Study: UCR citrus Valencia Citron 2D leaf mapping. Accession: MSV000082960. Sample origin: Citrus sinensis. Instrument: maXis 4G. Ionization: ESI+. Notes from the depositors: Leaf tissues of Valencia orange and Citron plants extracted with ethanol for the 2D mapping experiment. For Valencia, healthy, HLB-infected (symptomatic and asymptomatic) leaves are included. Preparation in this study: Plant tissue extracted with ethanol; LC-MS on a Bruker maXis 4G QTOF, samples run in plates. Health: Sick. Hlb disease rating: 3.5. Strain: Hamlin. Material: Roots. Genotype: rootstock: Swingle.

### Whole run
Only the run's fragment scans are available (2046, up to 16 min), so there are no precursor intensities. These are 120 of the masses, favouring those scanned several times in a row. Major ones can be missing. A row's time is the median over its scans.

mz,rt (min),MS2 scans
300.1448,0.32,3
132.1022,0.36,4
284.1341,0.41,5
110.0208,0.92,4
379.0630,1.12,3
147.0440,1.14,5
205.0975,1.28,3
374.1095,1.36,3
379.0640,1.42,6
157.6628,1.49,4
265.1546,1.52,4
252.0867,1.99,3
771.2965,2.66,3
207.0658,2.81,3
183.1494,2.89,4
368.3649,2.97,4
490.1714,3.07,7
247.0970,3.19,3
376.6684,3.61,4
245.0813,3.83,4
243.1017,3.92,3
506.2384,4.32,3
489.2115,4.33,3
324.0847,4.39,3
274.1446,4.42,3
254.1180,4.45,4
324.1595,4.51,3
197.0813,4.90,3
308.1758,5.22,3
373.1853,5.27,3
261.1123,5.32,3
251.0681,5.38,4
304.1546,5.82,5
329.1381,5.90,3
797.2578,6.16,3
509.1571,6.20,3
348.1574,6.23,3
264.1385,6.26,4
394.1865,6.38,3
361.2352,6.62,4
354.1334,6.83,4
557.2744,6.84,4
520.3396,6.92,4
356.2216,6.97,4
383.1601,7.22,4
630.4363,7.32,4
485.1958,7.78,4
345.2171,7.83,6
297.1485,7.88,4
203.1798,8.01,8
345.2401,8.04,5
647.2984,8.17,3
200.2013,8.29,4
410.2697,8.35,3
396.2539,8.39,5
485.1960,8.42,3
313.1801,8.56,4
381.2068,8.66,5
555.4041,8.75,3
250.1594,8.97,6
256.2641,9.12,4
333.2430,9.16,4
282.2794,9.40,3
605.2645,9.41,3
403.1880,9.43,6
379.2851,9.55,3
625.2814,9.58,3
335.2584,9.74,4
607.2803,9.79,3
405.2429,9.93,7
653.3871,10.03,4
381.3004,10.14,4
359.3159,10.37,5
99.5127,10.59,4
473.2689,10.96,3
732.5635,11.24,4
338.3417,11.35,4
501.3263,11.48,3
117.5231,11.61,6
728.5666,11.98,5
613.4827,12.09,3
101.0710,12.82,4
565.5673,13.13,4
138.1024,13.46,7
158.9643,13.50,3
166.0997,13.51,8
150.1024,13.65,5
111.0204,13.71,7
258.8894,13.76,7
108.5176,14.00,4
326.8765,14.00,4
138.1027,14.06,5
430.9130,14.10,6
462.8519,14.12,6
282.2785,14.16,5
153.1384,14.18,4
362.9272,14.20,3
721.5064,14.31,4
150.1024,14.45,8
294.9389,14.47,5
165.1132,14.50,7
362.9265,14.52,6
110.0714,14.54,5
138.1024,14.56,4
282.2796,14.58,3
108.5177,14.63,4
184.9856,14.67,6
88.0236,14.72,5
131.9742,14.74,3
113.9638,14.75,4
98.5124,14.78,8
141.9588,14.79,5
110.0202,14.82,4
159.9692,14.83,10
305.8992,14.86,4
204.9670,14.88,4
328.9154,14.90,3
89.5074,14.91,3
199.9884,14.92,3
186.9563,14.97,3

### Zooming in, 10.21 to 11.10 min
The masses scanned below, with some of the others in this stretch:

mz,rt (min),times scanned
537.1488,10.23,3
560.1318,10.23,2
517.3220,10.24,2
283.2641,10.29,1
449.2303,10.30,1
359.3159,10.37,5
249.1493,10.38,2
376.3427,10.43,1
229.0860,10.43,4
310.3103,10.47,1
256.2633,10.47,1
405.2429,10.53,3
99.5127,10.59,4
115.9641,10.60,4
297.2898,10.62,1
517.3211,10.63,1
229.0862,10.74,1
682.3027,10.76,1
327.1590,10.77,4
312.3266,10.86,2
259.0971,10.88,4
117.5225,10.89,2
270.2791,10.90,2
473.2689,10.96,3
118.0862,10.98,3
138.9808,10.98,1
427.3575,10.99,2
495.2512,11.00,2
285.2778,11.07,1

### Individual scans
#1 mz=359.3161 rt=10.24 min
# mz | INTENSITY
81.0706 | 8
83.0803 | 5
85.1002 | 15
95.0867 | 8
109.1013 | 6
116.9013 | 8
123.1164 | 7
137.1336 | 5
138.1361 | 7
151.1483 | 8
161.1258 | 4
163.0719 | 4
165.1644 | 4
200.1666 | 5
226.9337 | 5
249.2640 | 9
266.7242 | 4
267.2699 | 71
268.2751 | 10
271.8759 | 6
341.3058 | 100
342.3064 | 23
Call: Probably MG 18:0, C21H42O4, as [M+H]+.
Peak formulas, by exact mass:
- 81.0706 = C6H9+
- 85.1002 = C6H13+
- 95.0867 = C7H11+
- 109.1013 = C8H13+
- 123.1164 = C9H15+
- 137.1336 = C10H17+
- 151.1483 = C11H19+
- 165.1644 = C12H21+
- 267.2699 = C18H35O+ loss of C3H8O3
- 341.3058 = C21H41O3+ loss of H2O

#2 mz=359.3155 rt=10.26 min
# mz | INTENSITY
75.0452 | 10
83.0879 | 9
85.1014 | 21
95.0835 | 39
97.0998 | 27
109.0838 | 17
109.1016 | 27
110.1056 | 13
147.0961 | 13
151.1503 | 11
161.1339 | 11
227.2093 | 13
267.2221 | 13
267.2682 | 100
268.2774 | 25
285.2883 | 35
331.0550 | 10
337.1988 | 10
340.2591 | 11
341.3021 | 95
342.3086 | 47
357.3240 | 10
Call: C21H43O4+; most likely C21H42O4 as [M+H]+. No structure assigned. Likely class: Glycerolipids.
Peak formulas, by exact mass:
- 75.0452 = C3H7O2+
- 85.1014 = C6H13+
- 97.0998 = C7H13+
- 109.1016 = C8H13+
- 161.1339 = C12H17+
- 267.2682 = C18H35O+ loss of C3H8O3
- 341.3021 = C21H41O3+ loss of H2O

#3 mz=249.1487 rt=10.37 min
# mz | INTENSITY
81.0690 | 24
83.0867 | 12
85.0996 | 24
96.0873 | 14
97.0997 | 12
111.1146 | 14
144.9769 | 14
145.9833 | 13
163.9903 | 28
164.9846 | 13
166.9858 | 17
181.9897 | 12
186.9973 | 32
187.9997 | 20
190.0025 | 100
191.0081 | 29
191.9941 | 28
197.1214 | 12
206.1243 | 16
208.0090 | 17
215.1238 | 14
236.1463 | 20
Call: Tentative composition C15H21O3+. Some main peaks are unassigned, so the spectrum may be mixed.

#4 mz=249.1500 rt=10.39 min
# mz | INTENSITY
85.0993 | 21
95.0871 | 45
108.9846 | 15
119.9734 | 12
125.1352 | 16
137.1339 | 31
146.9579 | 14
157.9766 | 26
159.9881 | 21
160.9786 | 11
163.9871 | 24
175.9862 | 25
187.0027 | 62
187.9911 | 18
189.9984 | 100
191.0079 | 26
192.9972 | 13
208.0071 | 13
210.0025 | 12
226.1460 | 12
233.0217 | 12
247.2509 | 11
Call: Tentative composition C15H21O3+. This scan alone may not settle the call. Some main peaks are unassigned, so the spectrum may be mixed.

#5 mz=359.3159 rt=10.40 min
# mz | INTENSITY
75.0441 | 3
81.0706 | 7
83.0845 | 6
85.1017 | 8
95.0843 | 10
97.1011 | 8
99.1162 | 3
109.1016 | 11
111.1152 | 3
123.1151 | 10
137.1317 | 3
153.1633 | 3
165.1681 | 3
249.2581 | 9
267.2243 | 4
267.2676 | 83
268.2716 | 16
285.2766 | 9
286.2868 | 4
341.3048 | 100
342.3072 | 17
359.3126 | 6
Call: The ion is C21H43O4+. Likely class: Glycerolipids.
Peak formulas, by exact mass:
- 81.0706 = C6H9+
- 83.0845 = C6H11+
- 85.1017 = C6H13+
- 95.0843 = C7H11+
- 97.1011 = C7H13+
- 109.1016 = C8H13+
- 249.2581 = C18H33+
- 267.2676 = C18H35O+ loss of C3H8O3
- 285.2766 = C18H37O2+ loss of C3H6O2
- 341.3048 = C21H41O3+ loss of H2O
- 359.3126 = C21H43O4+ precursor

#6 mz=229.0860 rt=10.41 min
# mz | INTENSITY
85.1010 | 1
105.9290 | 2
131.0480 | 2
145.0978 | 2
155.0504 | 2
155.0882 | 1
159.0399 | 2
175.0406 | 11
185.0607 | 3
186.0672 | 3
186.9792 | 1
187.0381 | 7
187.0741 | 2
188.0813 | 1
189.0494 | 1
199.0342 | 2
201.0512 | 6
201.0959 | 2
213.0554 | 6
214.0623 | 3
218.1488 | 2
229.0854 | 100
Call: C14H13O3+; most likely C14H12O3 as [M+H]+. No structure assigned.
Structure candidates for C14H12O3 [M+H]+, most likely first:
- 18% Seselin, CC1(C)C=Cc2c(ccc3ccc(=O)oc23)O1
- 11% Xanthyletin, CC1(C)C=Cc2cc3ccc(=O)oc3cc2O1
- 71% not listed
Peak formulas, by exact mass:
- 131.0480 = C9H7O+ loss of C5H6O2
- 155.0504 = C11H7O+ loss of C3H6O2
- 175.0406 = C10H7O3+ loss of C4H6
- 185.0607 = C12H9O2+ loss of C2H4O
- 187.0381 = C11H7O3+ loss of C3H6
- 187.0741 = C12H11O2+ loss of C2H2O
- 213.0554 = C13H9O3+ loss of CH4
- 229.0854 = C14H13O3+ precursor

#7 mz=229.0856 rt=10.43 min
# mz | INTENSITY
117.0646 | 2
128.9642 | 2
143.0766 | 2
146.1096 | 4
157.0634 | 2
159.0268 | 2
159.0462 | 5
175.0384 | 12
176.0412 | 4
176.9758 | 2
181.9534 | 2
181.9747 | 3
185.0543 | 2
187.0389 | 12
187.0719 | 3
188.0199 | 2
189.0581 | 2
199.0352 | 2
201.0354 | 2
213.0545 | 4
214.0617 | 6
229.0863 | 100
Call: The ion is C14H13O3+.

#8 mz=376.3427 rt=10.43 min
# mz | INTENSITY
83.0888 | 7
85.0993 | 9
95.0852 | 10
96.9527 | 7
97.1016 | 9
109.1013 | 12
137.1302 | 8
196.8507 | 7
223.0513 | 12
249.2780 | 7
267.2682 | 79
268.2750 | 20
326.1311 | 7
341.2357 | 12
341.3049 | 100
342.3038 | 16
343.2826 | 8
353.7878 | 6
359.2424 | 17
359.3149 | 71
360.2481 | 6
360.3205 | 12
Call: Comes out with scan 1, and together they fit one molecule, C21H42O4, as [M+H]+ there and [M+NH4]+ here. Probably MG 18:0, C21H42O4, as [M+NH4]+.
Peak formulas, by exact mass:
- 95.0852 = C7H11+
- 97.1016 = C7H13+
- 109.1013 = C8H13+
- 267.2682 = C18H35O+
- 341.3049 = C21H41O3+ loss of H2O + NH3
- 359.3149 = C21H43O4+ loss of NH3

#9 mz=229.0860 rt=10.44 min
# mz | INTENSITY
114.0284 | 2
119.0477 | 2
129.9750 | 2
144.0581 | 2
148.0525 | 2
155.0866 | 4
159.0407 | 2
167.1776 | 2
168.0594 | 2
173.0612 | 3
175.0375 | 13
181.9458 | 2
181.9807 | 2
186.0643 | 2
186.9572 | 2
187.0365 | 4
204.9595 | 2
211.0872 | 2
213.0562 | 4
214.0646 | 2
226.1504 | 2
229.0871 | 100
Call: The ion is C14H13O3+.

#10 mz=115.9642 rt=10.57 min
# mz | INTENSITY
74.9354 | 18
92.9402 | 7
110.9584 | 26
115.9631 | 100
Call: Reads as inorganic or metal-containing ion.

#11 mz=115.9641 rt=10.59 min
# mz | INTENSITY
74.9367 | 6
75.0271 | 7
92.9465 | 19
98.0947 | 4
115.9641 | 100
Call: Reads as inorganic or metal-containing ion. This scan alone may not settle the call.

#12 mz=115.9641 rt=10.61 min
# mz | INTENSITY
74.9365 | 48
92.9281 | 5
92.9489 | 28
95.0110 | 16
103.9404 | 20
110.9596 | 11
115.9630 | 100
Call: Reads as inorganic or metal-containing ion. This scan alone may not settle the call.

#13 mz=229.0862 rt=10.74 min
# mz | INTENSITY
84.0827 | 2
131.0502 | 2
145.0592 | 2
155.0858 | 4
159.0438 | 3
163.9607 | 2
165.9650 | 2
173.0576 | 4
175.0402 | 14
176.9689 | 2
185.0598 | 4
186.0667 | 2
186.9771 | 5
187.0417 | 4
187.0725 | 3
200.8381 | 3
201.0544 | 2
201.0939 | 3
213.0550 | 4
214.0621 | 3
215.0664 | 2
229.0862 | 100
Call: Mass differences fit C2H4 to 201.0544, C2H2O3 to 155.0858. Low-mass fragments fit 155.0858 C12H11+. No confident formula. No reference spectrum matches.

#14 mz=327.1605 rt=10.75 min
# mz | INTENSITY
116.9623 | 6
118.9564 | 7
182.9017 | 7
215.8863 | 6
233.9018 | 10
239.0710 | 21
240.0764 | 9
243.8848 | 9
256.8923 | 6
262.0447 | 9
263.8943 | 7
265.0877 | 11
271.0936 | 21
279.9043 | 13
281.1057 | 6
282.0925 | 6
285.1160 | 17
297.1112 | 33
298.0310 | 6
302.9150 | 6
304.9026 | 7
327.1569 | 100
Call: Tentative composition C20H23O4+. This scan alone may not settle the call.

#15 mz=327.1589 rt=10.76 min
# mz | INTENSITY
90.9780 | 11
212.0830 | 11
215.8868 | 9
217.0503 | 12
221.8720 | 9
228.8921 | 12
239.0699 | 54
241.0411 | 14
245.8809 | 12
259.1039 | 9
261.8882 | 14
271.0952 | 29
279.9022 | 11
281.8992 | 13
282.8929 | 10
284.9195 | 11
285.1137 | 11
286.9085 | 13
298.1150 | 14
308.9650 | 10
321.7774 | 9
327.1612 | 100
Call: Tentative composition C20H23O4+.

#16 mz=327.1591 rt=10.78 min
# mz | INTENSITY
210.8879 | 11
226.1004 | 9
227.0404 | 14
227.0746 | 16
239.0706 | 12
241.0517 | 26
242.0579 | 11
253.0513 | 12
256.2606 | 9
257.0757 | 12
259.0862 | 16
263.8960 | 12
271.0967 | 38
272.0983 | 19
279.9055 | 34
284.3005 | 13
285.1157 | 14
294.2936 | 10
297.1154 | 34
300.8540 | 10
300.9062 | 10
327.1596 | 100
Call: Tentative composition C20H23O4+. Some main peaks are unassigned, so the spectrum may be mixed.

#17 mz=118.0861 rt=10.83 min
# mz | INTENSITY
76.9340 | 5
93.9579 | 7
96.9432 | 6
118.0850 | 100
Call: Tentative composition C5H12NO2+.

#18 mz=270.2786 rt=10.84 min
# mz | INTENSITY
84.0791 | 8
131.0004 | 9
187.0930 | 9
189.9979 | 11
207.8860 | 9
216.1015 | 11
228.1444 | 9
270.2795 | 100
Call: Tentative composition C17H36NO+. This scan alone may not settle the call.

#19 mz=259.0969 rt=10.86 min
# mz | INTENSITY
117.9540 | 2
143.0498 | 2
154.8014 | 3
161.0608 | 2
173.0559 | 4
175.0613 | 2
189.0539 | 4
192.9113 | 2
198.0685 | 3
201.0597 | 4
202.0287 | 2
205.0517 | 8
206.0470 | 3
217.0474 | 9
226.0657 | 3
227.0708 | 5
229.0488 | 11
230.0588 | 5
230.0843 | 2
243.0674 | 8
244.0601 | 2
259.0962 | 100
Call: The ion is C15H15O4+.

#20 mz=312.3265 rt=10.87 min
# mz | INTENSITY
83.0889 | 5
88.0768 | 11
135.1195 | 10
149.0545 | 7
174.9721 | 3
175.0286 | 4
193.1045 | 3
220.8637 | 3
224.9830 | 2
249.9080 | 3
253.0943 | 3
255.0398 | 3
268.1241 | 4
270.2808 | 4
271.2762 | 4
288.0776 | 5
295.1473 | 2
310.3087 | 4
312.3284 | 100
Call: Tentative composition C20H42NO+.

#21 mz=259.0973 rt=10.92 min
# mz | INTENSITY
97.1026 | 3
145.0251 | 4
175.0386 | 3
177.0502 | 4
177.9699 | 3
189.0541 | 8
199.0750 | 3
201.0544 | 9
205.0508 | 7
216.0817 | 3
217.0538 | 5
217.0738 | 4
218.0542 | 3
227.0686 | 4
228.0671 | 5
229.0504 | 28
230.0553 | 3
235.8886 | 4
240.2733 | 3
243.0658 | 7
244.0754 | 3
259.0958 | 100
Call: C15H15O4+; most likely C15H14O4 as [M+H]+. No structure assigned. Likely class: Coumarins and derivatives.
Peak formulas, by exact mass:
- 175.0386 = C10H7O3+ loss of C5H8O
- 189.0541 = C11H9O3+ loss of C4H6O
- 199.0750 = C13H11O2+ loss of C2H4O2
- 201.0544 = C12H9O3+ loss of C3H6O
- 205.0508 = C11H9O4+ loss of C4H6
- 227.0686 = C14H11O3+ loss of CH4O
- 229.0504 = C13H9O4+ loss of C2H6
- 243.0658 = C14H11O4+ loss of CH4
- 259.0958 = C15H15O4+ precursor

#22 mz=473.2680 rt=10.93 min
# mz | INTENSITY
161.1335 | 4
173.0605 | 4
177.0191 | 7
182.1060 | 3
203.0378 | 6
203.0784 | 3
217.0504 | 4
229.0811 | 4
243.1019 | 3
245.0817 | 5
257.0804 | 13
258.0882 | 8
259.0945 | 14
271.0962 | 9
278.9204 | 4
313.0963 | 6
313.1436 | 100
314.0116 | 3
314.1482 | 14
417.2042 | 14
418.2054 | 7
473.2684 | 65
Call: Mass differences fit C4H8 to 417.2042. Formula candidates: C23H41N2O6S+, score 0.09. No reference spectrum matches.

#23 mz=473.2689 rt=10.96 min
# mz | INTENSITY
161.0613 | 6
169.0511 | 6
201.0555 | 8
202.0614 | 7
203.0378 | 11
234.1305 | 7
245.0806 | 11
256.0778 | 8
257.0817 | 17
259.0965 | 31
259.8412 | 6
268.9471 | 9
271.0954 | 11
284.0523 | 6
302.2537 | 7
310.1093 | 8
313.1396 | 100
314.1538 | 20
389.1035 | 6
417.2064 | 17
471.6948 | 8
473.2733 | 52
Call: Mass differences fit C4H8 to 417.2064. Formula candidates: C23H41N2O6S+, score 0.10. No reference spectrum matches.

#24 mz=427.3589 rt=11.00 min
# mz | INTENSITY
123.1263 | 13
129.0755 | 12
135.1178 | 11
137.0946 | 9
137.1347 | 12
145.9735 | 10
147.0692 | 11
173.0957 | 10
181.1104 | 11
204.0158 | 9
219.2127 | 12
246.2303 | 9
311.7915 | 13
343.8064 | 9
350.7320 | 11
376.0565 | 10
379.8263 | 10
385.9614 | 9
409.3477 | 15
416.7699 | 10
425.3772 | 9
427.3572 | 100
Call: Tentative composition C29H47O2+. This scan alone may not settle the call.

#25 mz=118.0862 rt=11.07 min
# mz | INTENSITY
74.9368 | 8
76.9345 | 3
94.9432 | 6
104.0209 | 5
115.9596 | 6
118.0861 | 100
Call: The ion is C5H12NO2+.

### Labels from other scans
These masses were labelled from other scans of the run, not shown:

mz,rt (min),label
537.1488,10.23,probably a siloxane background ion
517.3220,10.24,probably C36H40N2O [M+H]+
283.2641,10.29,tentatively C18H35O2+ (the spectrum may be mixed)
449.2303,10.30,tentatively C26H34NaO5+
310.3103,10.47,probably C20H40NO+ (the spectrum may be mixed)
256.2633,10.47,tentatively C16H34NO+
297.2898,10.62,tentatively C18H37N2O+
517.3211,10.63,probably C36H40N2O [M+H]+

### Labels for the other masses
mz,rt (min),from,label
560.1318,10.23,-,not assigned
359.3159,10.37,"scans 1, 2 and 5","likely MG 18:0, C21H42O4 [M+H]+"
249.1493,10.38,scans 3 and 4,tentatively C15H21O3+ (the spectrum may be mixed)
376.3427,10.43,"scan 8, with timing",probably [M+NH4]+ of the molecule that gives 359.3159 (likely MG 18:0)
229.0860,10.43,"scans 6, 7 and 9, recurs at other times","probably C14H12O3 [M+H]+ (perhaps background, or a peak's tail)"
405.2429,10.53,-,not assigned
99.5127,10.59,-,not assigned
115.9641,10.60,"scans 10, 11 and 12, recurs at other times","probably an inorganic or metal-containing ion (perhaps background, or a peak's tail)"
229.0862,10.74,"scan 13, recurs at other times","not assigned (perhaps background, or a peak's tail)"
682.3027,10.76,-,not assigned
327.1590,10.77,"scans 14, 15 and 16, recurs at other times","tentatively C20H23O4+ (perhaps background, or a peak's tail)"
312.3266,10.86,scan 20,tentatively C20H42NO+
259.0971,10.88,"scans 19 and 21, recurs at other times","probably C15H14O4 [M+H]+ (perhaps background, or a peak's tail)"
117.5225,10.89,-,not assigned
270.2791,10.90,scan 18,tentatively C17H36NO+
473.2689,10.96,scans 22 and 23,not assigned
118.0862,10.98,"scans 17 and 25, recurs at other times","tentatively C5H12NO2+ (perhaps background, or a peak's tail)"
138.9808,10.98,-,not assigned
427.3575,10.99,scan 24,tentatively C29H47O2+
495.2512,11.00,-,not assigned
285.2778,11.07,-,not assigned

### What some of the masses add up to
- At 10.37 min, 2 masses probably come from one molecule, likely MG 18:0 (C21H42O4): 359.3159 [M+H]+ and 376.3427 [M+NH4]+.